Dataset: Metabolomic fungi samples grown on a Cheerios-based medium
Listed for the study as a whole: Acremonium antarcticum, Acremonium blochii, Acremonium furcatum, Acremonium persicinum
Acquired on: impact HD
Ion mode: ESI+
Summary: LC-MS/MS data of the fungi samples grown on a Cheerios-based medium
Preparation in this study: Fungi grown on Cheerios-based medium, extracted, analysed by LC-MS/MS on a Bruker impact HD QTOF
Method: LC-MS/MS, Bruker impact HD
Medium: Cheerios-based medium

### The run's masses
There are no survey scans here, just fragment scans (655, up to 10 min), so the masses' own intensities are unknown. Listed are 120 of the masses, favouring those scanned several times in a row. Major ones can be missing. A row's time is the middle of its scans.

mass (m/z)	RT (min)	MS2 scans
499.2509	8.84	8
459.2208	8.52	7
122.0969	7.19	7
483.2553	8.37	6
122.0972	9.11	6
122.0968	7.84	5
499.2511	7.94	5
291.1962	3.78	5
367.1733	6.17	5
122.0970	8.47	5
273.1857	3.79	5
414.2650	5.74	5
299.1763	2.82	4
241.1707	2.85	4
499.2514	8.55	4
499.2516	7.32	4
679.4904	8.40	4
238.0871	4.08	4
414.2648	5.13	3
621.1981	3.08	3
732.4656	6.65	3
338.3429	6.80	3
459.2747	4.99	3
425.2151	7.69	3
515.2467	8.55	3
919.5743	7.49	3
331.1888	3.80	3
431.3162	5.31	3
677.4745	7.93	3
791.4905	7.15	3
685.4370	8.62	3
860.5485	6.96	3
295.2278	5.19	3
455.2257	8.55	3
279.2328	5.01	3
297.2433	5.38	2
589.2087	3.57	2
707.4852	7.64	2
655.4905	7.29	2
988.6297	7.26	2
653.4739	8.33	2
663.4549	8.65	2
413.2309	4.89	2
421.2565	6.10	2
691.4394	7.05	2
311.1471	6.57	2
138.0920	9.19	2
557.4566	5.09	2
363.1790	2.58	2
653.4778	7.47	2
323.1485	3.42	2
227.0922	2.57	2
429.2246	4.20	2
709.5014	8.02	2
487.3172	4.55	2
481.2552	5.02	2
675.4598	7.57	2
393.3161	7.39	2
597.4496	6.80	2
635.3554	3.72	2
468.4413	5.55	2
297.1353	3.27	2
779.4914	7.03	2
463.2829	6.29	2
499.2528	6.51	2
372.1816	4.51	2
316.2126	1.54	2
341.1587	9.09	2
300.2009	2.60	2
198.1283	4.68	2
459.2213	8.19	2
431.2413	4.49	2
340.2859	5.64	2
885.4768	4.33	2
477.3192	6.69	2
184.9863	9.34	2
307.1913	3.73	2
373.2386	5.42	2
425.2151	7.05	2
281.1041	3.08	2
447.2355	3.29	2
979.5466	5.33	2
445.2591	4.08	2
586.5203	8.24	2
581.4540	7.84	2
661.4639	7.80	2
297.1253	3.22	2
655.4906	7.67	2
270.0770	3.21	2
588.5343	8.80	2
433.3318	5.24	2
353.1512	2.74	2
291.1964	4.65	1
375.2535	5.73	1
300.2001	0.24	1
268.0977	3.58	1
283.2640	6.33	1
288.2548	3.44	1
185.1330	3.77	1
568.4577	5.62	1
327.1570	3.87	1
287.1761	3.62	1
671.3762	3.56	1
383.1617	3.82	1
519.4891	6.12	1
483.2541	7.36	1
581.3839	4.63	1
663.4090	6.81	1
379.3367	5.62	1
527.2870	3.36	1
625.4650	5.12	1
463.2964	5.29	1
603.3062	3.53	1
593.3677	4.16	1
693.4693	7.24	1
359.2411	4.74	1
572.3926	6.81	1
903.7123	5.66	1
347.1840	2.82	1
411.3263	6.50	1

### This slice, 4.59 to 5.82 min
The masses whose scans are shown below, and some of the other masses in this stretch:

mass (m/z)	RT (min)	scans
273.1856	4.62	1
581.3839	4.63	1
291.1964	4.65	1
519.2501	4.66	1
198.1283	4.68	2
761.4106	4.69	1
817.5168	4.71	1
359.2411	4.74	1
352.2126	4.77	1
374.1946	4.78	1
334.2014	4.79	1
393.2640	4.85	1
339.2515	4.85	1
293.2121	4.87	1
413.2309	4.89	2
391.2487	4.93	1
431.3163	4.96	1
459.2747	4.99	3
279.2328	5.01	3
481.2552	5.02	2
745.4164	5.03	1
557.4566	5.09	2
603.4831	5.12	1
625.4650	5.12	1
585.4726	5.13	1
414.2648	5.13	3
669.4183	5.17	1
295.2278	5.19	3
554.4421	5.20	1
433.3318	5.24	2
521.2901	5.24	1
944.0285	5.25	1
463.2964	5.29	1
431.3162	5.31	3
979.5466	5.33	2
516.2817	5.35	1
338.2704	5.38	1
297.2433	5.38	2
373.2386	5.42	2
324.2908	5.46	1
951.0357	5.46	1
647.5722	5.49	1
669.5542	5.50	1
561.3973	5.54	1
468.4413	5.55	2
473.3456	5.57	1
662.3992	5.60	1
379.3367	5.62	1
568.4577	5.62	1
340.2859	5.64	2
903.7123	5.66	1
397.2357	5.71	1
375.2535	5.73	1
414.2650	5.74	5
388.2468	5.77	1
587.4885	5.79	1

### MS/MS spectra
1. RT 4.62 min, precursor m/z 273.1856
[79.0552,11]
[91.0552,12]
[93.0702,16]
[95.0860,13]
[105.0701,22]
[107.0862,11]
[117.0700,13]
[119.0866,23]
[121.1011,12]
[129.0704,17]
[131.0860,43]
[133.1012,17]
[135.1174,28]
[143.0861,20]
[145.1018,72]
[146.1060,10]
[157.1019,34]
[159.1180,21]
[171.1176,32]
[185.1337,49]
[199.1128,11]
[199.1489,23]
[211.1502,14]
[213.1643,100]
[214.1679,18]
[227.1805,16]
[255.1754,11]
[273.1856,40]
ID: Ion formula C18H25O2+; adduct and structure open.
Annotated peaks:
  79.0552: C6H7+
  91.0552: C7H7+
  93.0702: C7H9+
  95.0860: C7H11+
  105.0701: C8H9+
  107.0862: C8H11+
  117.0700: C9H9+
  119.0866: C9H11+
  121.1011: C9H13+
  129.0704: C10H9+
  131.0860: C10H11+
  133.1012: C10H13+
  135.1174: C10H15+
  143.0861: C11H11+
  145.1018: C11H13+
  157.1019: C12H13+
  159.1180: C12H15+
  171.1176: C13H15+
  185.1337: C14H17+ loss of C4H8O2
  199.1128: C14H15O+ loss of C4H10O
  199.1489: C15H19+ loss of C3H6O2
  213.1643: C16H21+ loss of C2H4O2
  227.1805: C17H23+ loss of CH2O2
  255.1754: C18H23O+ loss of H2O
  273.1856: C18H25O2+ (precursor)

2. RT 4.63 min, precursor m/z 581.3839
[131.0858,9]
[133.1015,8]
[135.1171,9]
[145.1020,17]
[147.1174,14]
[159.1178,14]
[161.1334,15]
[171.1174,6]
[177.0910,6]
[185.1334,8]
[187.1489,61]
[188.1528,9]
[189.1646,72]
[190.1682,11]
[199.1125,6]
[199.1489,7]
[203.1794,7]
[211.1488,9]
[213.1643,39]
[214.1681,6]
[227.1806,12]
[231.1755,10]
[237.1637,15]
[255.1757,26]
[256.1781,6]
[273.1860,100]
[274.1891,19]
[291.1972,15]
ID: Fragments with one fitting formula: 171.1174 C13H15+, 161.1334 C12H17+, 159.1178 C12H15+, 147.1174 C11H15+, 145.1020 C11H13+, 135.1171 C10H15+, 133.1015 C10H13+, 131.0858 C10H11+.

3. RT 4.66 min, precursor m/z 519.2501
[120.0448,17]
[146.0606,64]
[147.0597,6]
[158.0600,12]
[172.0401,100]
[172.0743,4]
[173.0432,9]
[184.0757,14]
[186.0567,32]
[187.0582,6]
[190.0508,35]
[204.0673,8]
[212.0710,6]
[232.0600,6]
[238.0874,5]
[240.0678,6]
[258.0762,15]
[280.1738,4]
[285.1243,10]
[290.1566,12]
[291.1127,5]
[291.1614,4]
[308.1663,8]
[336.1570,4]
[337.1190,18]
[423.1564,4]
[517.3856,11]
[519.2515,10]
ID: Tentative composition C30H35N2O6+.
Annotated peaks:
  120.0448: C7H6NO+
  146.0606: C9H8NO+
  158.0600: C10H8NO+
  172.0401: C10H6NO2+
  184.0757: C12H10NO+
  186.0567: C11H8NO2+
  190.0508: C10H8NO3+
  204.0673: C11H10NO3+
  212.0710: C13H10NO2+
  238.0874: C15H12NO2+
  285.1243: C16H17N2O3+
  308.1663: C20H22NO2+
  337.1190: C19H17N2O4+
  423.1564: C23H23N2O6+ loss of C7H12
  519.2515: C30H35N2O6+ (precursor)

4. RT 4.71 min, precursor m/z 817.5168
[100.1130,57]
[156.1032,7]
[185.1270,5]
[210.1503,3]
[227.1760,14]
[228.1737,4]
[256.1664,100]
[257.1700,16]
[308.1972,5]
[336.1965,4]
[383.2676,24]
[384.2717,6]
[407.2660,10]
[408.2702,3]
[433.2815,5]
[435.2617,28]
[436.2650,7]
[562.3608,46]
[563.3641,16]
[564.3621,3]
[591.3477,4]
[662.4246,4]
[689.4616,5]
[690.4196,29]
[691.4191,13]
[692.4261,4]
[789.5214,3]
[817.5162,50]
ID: Fragments with one fitting formula: 156.1032 C8H14NO2+, 100.1130 C6H14N+.

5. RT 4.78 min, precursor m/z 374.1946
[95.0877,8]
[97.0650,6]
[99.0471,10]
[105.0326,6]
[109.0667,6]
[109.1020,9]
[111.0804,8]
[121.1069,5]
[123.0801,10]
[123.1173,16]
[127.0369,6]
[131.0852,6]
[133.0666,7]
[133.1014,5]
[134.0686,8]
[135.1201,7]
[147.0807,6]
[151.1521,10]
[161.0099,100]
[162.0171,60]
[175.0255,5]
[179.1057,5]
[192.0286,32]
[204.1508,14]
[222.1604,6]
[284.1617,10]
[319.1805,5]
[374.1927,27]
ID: Ion C19H29NNaO5+, likely [M+Na]+ of C19H29NO5; structure open. Another ion of the same compound would help confirm this.
Annotated peaks:
  97.0650: C6H9O+
  109.1020: C8H13+
  111.0804: C7H11O+
  123.0801: C8H11O+
  123.1173: C9H15+
  127.0369: C4H8NaO3+
  131.0852: C10H11+
  133.1014: C10H13+
  147.0807: C10H11O+
  161.0099: C6H4NNaO3+•
  162.0171: C6H5NNaO3+
  179.1057: C9H16NaO2+
  192.0286: C7H7NNaO4+
  374.1927: C19H29NNaO5+ (precursor)

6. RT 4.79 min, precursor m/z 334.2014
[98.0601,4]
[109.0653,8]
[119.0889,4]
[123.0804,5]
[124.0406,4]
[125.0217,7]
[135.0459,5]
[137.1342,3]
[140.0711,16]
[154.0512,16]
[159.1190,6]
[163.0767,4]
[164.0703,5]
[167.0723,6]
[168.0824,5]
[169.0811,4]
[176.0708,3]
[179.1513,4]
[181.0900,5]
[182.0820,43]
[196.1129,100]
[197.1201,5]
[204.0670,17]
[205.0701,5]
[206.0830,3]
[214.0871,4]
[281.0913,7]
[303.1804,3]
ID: Tentative composition C19H28NO4+. Another ion of the same compound would help confirm this. Much of the strong signal is not assigned to this ion.

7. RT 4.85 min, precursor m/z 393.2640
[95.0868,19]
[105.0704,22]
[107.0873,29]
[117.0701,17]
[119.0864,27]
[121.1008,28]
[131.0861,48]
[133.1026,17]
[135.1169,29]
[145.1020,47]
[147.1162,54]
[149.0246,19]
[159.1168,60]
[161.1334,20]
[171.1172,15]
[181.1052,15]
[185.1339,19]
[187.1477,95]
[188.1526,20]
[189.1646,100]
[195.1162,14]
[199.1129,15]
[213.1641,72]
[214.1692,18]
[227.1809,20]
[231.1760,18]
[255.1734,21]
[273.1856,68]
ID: Ion C23H37O5+, likely [M+H]+ of C23H36O5; structure open.
Annotated peaks:
  95.0868: C7H11+
  105.0704: C8H9+
  117.0701: C9H9+
  119.0864: C9H11+
  121.1008: C9H13+
  131.0861: C10H11+
  133.1026: C10H13+
  135.1169: C10H15+
  145.1020: C11H13+
  149.0246: C8H5O3+
  159.1168: C12H15+
  161.1334: C12H17+
  171.1172: C13H15+
  185.1339: C14H17+
  189.1646: C14H21+
  199.1129: C14H15O+
  213.1641: C16H21+
  227.1809: C17H23+
  231.1760: C16H23O+
  273.1856: C18H25O2+
Structure candidates, most likely first:
  11% CCC(C)C(=O)OC1CCCC2C=CC(C)C(CCC3CC(O)CC(=O)O3)C21 as [M+H]+
  7% CCC(C)C(=O)OC1CC(C)CC2C=CCC(CCC3CC(O)CC(=O)O3)C21 as [M+H]+
  5% CCC(C)C(=O)OC1CC(C)CC2C=CCC(CCC(O)CC(O)CC(=O)O)C21 as [M+H-H2O]+
  77% none of these

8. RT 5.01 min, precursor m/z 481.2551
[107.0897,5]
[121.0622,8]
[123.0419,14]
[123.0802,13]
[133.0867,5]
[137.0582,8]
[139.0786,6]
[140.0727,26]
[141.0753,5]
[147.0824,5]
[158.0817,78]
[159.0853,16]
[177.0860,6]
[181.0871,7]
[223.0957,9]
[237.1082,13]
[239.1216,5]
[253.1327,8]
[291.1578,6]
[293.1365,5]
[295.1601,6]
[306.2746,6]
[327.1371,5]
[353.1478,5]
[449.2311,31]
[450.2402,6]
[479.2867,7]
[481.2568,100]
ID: Fragments with one fitting formula: 158.0817 C7H12NO3+, 133.0867 C6H13O3+.

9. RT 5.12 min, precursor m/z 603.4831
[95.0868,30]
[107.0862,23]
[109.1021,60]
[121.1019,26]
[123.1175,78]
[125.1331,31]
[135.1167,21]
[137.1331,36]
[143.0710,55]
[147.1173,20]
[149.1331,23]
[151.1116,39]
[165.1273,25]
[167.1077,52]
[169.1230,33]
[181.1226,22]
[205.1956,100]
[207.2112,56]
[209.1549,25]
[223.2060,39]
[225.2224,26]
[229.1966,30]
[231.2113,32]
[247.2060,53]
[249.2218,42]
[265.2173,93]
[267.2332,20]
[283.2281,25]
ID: Formula candidates: C38H67O3S+ 0.50; C34H67O8+ 0.34. If right, neutral C38H66O3S, [M+H]+. Under C38H67O3S+: assigned product ions: 283.2281 C17H31O3+, 267.2332 C17H31O2+, 265.2173 C17H29O2+, 249.2218 C17H29O+, 247.2060 C17H27O+, 231.2113 C17H27+, 229.1966 C17H25+, 225.2224 C15H29O+, 223.2060 C15H27O+, 209.1549 C13H21O2+, 207.2112 C15H27+, 205.1956 C15H25+, 181.1226 C11H17O2+, 169.1230 C10H17O2+, 167.1077 C10H15O2+, 165.1273 C11H17O+, 151.1116 C10H15O+, 149.1331 C11H17+, 147.1173 C11H15+, 143.0710 C7H11O3+, 137.1331 C10H17+, 135.1167 C10H15+, 125.1331 C9H17+, 123.1175 C9H15+, 121.1019 C9H13+, 109.1021 C8H13+, 107.0862 C8H11+, 95.0868 C7H11+.

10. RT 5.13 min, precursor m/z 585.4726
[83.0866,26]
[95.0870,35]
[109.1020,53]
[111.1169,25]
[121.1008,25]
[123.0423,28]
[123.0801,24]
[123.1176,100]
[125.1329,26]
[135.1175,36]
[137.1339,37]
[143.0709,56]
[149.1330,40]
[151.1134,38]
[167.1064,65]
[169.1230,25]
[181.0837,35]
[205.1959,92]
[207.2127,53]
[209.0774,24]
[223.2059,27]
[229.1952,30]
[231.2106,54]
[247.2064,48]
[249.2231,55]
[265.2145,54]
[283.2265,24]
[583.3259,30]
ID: Fragments with one fitting formula: 169.1230 C10H17O2+, 149.1330 C11H17+, 143.0709 C7H11O3+, 135.1175 C10H15+, 125.1329 C9H17+, 123.1176 C9H15+, 111.1169 C8H15+, 109.1020 C8H13+.

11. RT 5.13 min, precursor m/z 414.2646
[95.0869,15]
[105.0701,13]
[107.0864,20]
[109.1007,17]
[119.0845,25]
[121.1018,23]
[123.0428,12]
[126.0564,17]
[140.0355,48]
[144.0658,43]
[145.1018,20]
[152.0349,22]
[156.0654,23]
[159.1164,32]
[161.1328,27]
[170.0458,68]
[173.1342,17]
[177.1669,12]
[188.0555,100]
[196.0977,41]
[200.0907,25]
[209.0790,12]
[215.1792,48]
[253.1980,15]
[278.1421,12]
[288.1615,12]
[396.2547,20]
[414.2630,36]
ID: Ion C25H36NO4+, likely [M+H]+ of C25H35NO4; structure open.
Annotated peaks:
  95.0869: C7H11+
  105.0701: C8H9+
  107.0864: C8H11+
  109.1007: C8H13+
  121.1018: C9H13+
  126.0564: C6H8NO2+
  140.0355: C6H6NO3+
  144.0658: C6H10NO3+
  145.1018: C11H13+
  152.0349: C7H6NO3+
  156.0654: C7H10NO3+
  161.1328: C12H17+
  170.0458: C7H8NO4+
  173.1342: C13H17+
  196.0977: C10H14NO3+
  288.1615: C17H22NO3+
  396.2547: C25H34NO3+ loss of H2O
  414.2630: C25H36NO4+ (precursor)
Structure candidates for C25H35NO4 [M+H]+, most likely first:
  48% Phomasetin, CC=CC=CC1C(C)=CC2CC(C)CCC2C1(C)C(O)=C1C(=O)C(CO)N(C)C1=O
  16% Coniosetin, CC=CC=CC1C(C)=CC2CC(C)CCC2C1(C)C(O)=C1C(=O)C(C(C)O)N=C1O
  36% none of these

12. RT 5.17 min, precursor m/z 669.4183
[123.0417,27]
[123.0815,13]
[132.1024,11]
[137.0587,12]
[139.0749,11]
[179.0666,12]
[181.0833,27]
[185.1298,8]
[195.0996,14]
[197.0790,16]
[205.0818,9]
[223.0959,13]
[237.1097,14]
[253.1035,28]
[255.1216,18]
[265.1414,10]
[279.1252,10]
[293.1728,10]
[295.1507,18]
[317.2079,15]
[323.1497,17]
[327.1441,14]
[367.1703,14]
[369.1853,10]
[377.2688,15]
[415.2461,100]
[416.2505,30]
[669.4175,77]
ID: Fragments with one fitting formula: 132.1024 C6H14NO2+, 123.0815 C8H11O+.

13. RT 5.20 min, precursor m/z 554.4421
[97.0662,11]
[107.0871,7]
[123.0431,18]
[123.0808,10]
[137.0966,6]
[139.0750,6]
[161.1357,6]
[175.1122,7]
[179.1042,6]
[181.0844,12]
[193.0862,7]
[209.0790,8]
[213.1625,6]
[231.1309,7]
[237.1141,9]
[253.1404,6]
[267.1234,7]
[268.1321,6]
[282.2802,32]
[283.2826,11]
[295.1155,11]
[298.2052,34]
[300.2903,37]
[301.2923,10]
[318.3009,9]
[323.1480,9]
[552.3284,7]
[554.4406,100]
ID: Fragments with one fitting formula: 137.0966 C9H13O+, 123.0808 C8H11O+.

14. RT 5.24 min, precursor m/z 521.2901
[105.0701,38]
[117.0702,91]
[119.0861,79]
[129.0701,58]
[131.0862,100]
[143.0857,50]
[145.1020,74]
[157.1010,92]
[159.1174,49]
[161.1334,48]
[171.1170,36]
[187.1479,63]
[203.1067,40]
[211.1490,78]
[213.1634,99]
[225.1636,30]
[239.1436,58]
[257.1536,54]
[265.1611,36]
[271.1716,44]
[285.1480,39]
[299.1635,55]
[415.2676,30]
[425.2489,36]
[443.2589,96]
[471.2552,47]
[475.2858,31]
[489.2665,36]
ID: Tentative composition C32H41O6+.
Annotated peaks:
  105.0701: C8H9+
  117.0702: C9H9+
  119.0861: C9H11+
  129.0701: C10H9+
  131.0862: C10H11+
  143.0857: C11H11+
  145.1020: C11H13+
  157.1010: C12H13+
  159.1174: C12H15+
  161.1334: C12H17+
  171.1170: C13H15+
  203.1067: C13H15O2+
  211.1490: C16H19+
  239.1436: C17H19O+
  425.2489: C30H33O2+
  443.2589: C30H35O3+ loss of C2H6O3
  471.2552: C31H35O4+
  475.2858: C31H39O4+ loss of CH2O2
  489.2665: C31H37O5+ loss of CH4O

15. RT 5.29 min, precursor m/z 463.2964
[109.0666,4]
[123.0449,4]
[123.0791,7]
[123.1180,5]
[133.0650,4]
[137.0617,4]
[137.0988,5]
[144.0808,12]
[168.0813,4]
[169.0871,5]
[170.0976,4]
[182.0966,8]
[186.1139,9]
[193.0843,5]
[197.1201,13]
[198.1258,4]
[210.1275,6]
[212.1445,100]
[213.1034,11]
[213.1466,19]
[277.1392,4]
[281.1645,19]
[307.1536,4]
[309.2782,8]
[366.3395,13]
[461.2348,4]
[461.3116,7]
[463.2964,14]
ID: Tentative composition C29H39N2O3+.
Annotated peaks:
  123.1180: C9H15+
  144.0808: C10H10N+
  169.0871: C9H13O3+
  182.0966: C13H12N+
  186.1139: C9H16NO3+
  197.1201: C14H15N+•
  212.1445: C15H18N+
  213.1034: C13H13N2O+
  463.2964: C29H39N2O3+ (precursor)

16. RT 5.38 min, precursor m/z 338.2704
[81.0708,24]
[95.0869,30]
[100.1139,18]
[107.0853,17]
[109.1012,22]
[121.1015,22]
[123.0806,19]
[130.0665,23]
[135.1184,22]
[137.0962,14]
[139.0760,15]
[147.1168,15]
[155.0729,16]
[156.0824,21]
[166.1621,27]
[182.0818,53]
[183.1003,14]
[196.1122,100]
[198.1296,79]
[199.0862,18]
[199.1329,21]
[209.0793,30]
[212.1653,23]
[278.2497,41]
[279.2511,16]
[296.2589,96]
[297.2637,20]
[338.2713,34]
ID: Tentative composition C20H36NO3+.
Annotated peaks:
  81.0708: C6H9+
  95.0869: C7H11+
  107.0853: C8H11+
  109.1012: C8H13+
  121.1015: C9H13+
  123.0806: C8H11O+
  130.0665: C9H8N+
  135.1184: C10H15+
  137.0962: C9H13O+
  139.0760: C8H11O2+
  147.1168: C11H15+
  156.0824: C11H10N+
  182.0818: C9H12NO3+
  212.1653: C12H22NO2+
  278.2497: C18H32NO+ loss of C2H4O2
  296.2589: C18H34NO2+ loss of C2H2O
  338.2713: C20H36NO3+ (precursor)

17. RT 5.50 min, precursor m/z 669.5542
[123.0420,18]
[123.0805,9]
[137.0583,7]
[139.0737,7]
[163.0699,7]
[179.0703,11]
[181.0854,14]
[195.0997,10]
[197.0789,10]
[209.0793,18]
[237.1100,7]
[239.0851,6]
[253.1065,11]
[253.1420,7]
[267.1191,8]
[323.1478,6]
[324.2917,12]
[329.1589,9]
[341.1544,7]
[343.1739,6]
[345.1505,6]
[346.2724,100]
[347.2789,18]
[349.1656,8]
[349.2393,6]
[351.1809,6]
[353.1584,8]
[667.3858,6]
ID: Tentatively the lipid NAE 18:2 (C20H37NO2, [2M+Na]+). Another ion of the same compound would help confirm this.
Annotated peaks:
  123.0805: C8H11O+
  137.0583: C6H10NaO2+
  139.0737: C6H12NaO2+
  179.0703: C10H11O3+
  195.0997: C9H16NaO3+
  197.0789: C8H14NaO4+
  209.0793: C9H14NaO4+
  237.1100: C11H18NaO4+
  253.1420: C12H22NaO4+
  324.2917: C20H38NO2+
  346.2724: C20H37NNaO2+
  349.2393: C21H33O4+

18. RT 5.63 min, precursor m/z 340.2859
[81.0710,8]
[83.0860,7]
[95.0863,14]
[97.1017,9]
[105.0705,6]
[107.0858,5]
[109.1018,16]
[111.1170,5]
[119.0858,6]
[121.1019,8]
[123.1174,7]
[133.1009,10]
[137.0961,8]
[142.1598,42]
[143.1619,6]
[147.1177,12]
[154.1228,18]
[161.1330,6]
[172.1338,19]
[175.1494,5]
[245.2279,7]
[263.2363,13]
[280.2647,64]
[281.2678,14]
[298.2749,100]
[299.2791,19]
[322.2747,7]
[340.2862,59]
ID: Ion C20H38NO3+, likely [M+H]+ of C20H37NO3; structure open. Likely class: Fatty Acyls.
Annotated peaks:
  81.0710: C6H9+
  83.0860: C6H11+
  95.0863: C7H11+
  97.1017: C7H13+
  105.0705: C8H9+
  107.0858: C8H11+
  109.1018: C8H13+
  111.1170: C8H15+
  119.0858: C9H11+
  121.1019: C9H13+
  123.1174: C9H15+
  133.1009: C10H13+
  137.0961: C9H13O+
  142.1598: C9H20N+
  147.1177: C11H15+
  154.1228: C9H16NO+
  161.1330: C12H17+
  172.1338: C9H18NO2+
  175.1494: C13H19+
  245.2279: C18H29+
  280.2647: C18H34NO+ loss of C2H4O2
  298.2749: C18H36NO2+ loss of C2H2O
  322.2747: C20H36NO2+ loss of H2O
  340.2862: C20H38NO3+ (precursor)

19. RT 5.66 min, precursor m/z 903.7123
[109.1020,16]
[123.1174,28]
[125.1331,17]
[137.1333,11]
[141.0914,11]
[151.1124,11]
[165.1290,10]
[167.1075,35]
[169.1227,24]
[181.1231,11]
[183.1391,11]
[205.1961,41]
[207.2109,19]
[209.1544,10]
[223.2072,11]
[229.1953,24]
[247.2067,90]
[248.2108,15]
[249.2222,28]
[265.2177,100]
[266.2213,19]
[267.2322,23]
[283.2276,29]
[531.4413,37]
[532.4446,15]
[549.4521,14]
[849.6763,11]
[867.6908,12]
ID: Neutral losses: 2 H2O to 867.6908. Fragments with one fitting formula: 167.1075 C10H15O2+, 151.1124 C10H15O+, 141.0914 C8H13O2+, 137.1333 C10H17+, 125.1331 C9H17+, 123.1174 C9H15+, 109.1020 C8H13+.

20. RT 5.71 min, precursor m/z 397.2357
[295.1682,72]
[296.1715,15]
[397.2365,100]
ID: Ion formula C23H34NaO4+; adduct and structure open. Another ion of the same compound would help confirm this.
Annotated peaks:
  295.1682: C18H24NaO2+
  397.2365: C23H34NaO4+ (precursor)

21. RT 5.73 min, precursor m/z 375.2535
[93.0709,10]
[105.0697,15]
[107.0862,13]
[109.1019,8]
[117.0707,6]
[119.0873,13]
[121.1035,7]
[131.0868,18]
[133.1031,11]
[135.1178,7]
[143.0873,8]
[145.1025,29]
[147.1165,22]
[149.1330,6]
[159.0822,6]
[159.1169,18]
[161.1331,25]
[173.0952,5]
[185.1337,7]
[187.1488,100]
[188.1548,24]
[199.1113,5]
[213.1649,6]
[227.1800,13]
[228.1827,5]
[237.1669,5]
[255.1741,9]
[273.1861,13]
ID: Ion formula C23H35O4+; adduct and structure open.
Annotated peaks:
  93.0709: C7H9+
  105.0697: C8H9+
  107.0862: C8H11+
  109.1019: C8H13+
  117.0707: C9H9+
  131.0868: C10H11+
  135.1178: C10H15+
  145.1025: C11H13+
  147.1165: C11H15+
  149.1330: C11H17+
  159.1169: C12H15+
  161.1331: C12H17+
  185.1337: C14H17+
  187.1488: C14H19+
  213.1649: C16H21+
  227.1800: C17H23+
  273.1861: C18H25O2+
Structure candidates for C23H34O4 [M+H]+, most likely first:
  25% Rostafuroxin, CC12CCC(O)CC1CCC1C2CCC2(C)C(O)(c3ccoc3)CCC12O
  75% none of these

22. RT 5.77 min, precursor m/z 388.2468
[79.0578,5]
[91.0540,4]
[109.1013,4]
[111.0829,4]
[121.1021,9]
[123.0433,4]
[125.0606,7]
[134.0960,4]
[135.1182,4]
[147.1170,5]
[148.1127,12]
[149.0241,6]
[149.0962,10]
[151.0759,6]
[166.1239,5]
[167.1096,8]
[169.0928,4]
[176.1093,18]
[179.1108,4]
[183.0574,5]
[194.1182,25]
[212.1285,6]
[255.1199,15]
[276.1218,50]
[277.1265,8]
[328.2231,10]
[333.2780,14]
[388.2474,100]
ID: Ion formula C21H35NNaO4+; adduct and structure open. Another ion of the same compound would help confirm this.
Annotated peaks:
  91.0540: C7H7+
  109.1013: C8H13+
  121.1021: C9H13+
  125.0606: C7H9O2+
  135.1182: C10H15+
  147.1170: C11H15+
  148.1127: C10H14N+
  149.0241: C8H5O3+
  149.0962: C10H13O+
  151.0759: C9H11O2+
  166.1239: C10H16NO+
  194.1182: C11H16NO2+
  212.1285: C11H18NO3+
  276.1218: C13H19NNaO4+
  388.2474: C21H35NNaO4+ (precursor)

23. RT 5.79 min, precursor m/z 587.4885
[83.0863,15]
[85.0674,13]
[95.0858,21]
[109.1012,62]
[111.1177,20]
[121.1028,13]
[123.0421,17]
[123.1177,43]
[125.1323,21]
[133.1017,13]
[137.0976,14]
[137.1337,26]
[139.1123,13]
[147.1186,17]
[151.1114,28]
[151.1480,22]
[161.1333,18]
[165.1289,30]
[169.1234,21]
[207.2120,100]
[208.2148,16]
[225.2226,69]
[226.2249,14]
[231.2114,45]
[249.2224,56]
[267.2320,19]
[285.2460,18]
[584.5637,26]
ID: Fragments with one fitting formula: 169.1234 C10H17O2+, 161.1333 C12H17+, 139.1123 C9H15O+, 137.1337 C10H17+, 133.1017 C10H13+, 123.1177 C9H15+, 111.1177 C8H15+, 109.1012 C8H13+, 95.0858 C7H11+, 83.0863 C6H11+.

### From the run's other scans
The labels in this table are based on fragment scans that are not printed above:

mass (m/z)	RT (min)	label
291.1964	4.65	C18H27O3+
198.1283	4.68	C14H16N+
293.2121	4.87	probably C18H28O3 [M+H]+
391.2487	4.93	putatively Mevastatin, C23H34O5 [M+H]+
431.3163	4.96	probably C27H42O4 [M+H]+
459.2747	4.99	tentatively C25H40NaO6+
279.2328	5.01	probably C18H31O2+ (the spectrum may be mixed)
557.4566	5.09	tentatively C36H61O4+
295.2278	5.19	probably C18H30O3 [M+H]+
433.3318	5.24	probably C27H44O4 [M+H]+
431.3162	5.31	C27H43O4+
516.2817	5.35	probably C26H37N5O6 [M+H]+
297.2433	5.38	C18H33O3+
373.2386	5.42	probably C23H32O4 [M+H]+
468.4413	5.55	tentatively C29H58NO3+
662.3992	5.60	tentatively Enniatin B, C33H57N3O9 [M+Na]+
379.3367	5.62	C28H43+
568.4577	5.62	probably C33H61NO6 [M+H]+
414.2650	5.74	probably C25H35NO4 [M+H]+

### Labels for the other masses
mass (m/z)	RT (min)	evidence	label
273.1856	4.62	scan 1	C18H25O2+
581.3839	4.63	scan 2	unknown
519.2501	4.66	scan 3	tentatively C30H35N2O6+
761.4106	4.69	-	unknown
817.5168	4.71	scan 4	unknown
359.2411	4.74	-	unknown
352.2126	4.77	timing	probably [M+H]+ of the molecule that gives 374.1946 (C19H29NO5)
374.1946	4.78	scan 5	probably C19H29NO5 [M+Na]+
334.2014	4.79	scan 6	tentatively C19H28NO4+ (the spectrum may be mixed)
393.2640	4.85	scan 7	probably C23H36O5 [M+H]+
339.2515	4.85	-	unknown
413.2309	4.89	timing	probably [M+Na]+ of the molecule that gives 391.2487 (putatively Mevastatin)
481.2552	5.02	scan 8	unknown
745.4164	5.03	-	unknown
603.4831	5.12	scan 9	unknown
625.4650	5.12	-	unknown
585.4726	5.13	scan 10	unknown
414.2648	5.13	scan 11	probably C25H35NO4 [M+H]+
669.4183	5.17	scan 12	unknown
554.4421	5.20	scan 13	unknown
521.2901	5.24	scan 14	tentatively C32H41O6+
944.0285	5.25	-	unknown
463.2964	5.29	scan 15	tentatively C29H39N2O3+
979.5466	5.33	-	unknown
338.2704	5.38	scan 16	tentatively C20H36NO3+
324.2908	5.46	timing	probably [M+H]+ of the molecule that gives 669.5542 (tentatively NAE 18:2)
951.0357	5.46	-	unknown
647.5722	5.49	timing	probably [2M+H]+ of the molecule that gives 669.5542 (tentatively NAE 18:2)
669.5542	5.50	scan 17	tentatively NAE 18:2, C20H37NO2 [2M+Na]+
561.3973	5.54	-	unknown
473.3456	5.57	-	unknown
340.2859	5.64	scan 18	probably C20H37NO3 [M+H]+
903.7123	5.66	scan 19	unknown
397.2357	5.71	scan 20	probably C23H34NaO4+
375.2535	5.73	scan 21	C23H35O4+
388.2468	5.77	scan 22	probably C21H35NNaO4+
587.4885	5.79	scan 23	unknown

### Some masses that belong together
- At 4.78 min, 2 masses probably come from one molecule, C19H29NO5: 374.1946 [M+Na]+ and 352.2126 [M+H]+.
- At 4.93 min, 2 masses probably come from one molecule, putatively Mevastatin (C23H34O5): 391.2487 [M+H]+ and 413.2309 [M+Na]+.
- At 5.50 min, 3 masses probably come from one molecule, tentatively NAE 18:2 (C20H37NO2): 669.5542 [2M+Na]+, 324.2908 [M+H]+ and 647.5722 [2M+H]+.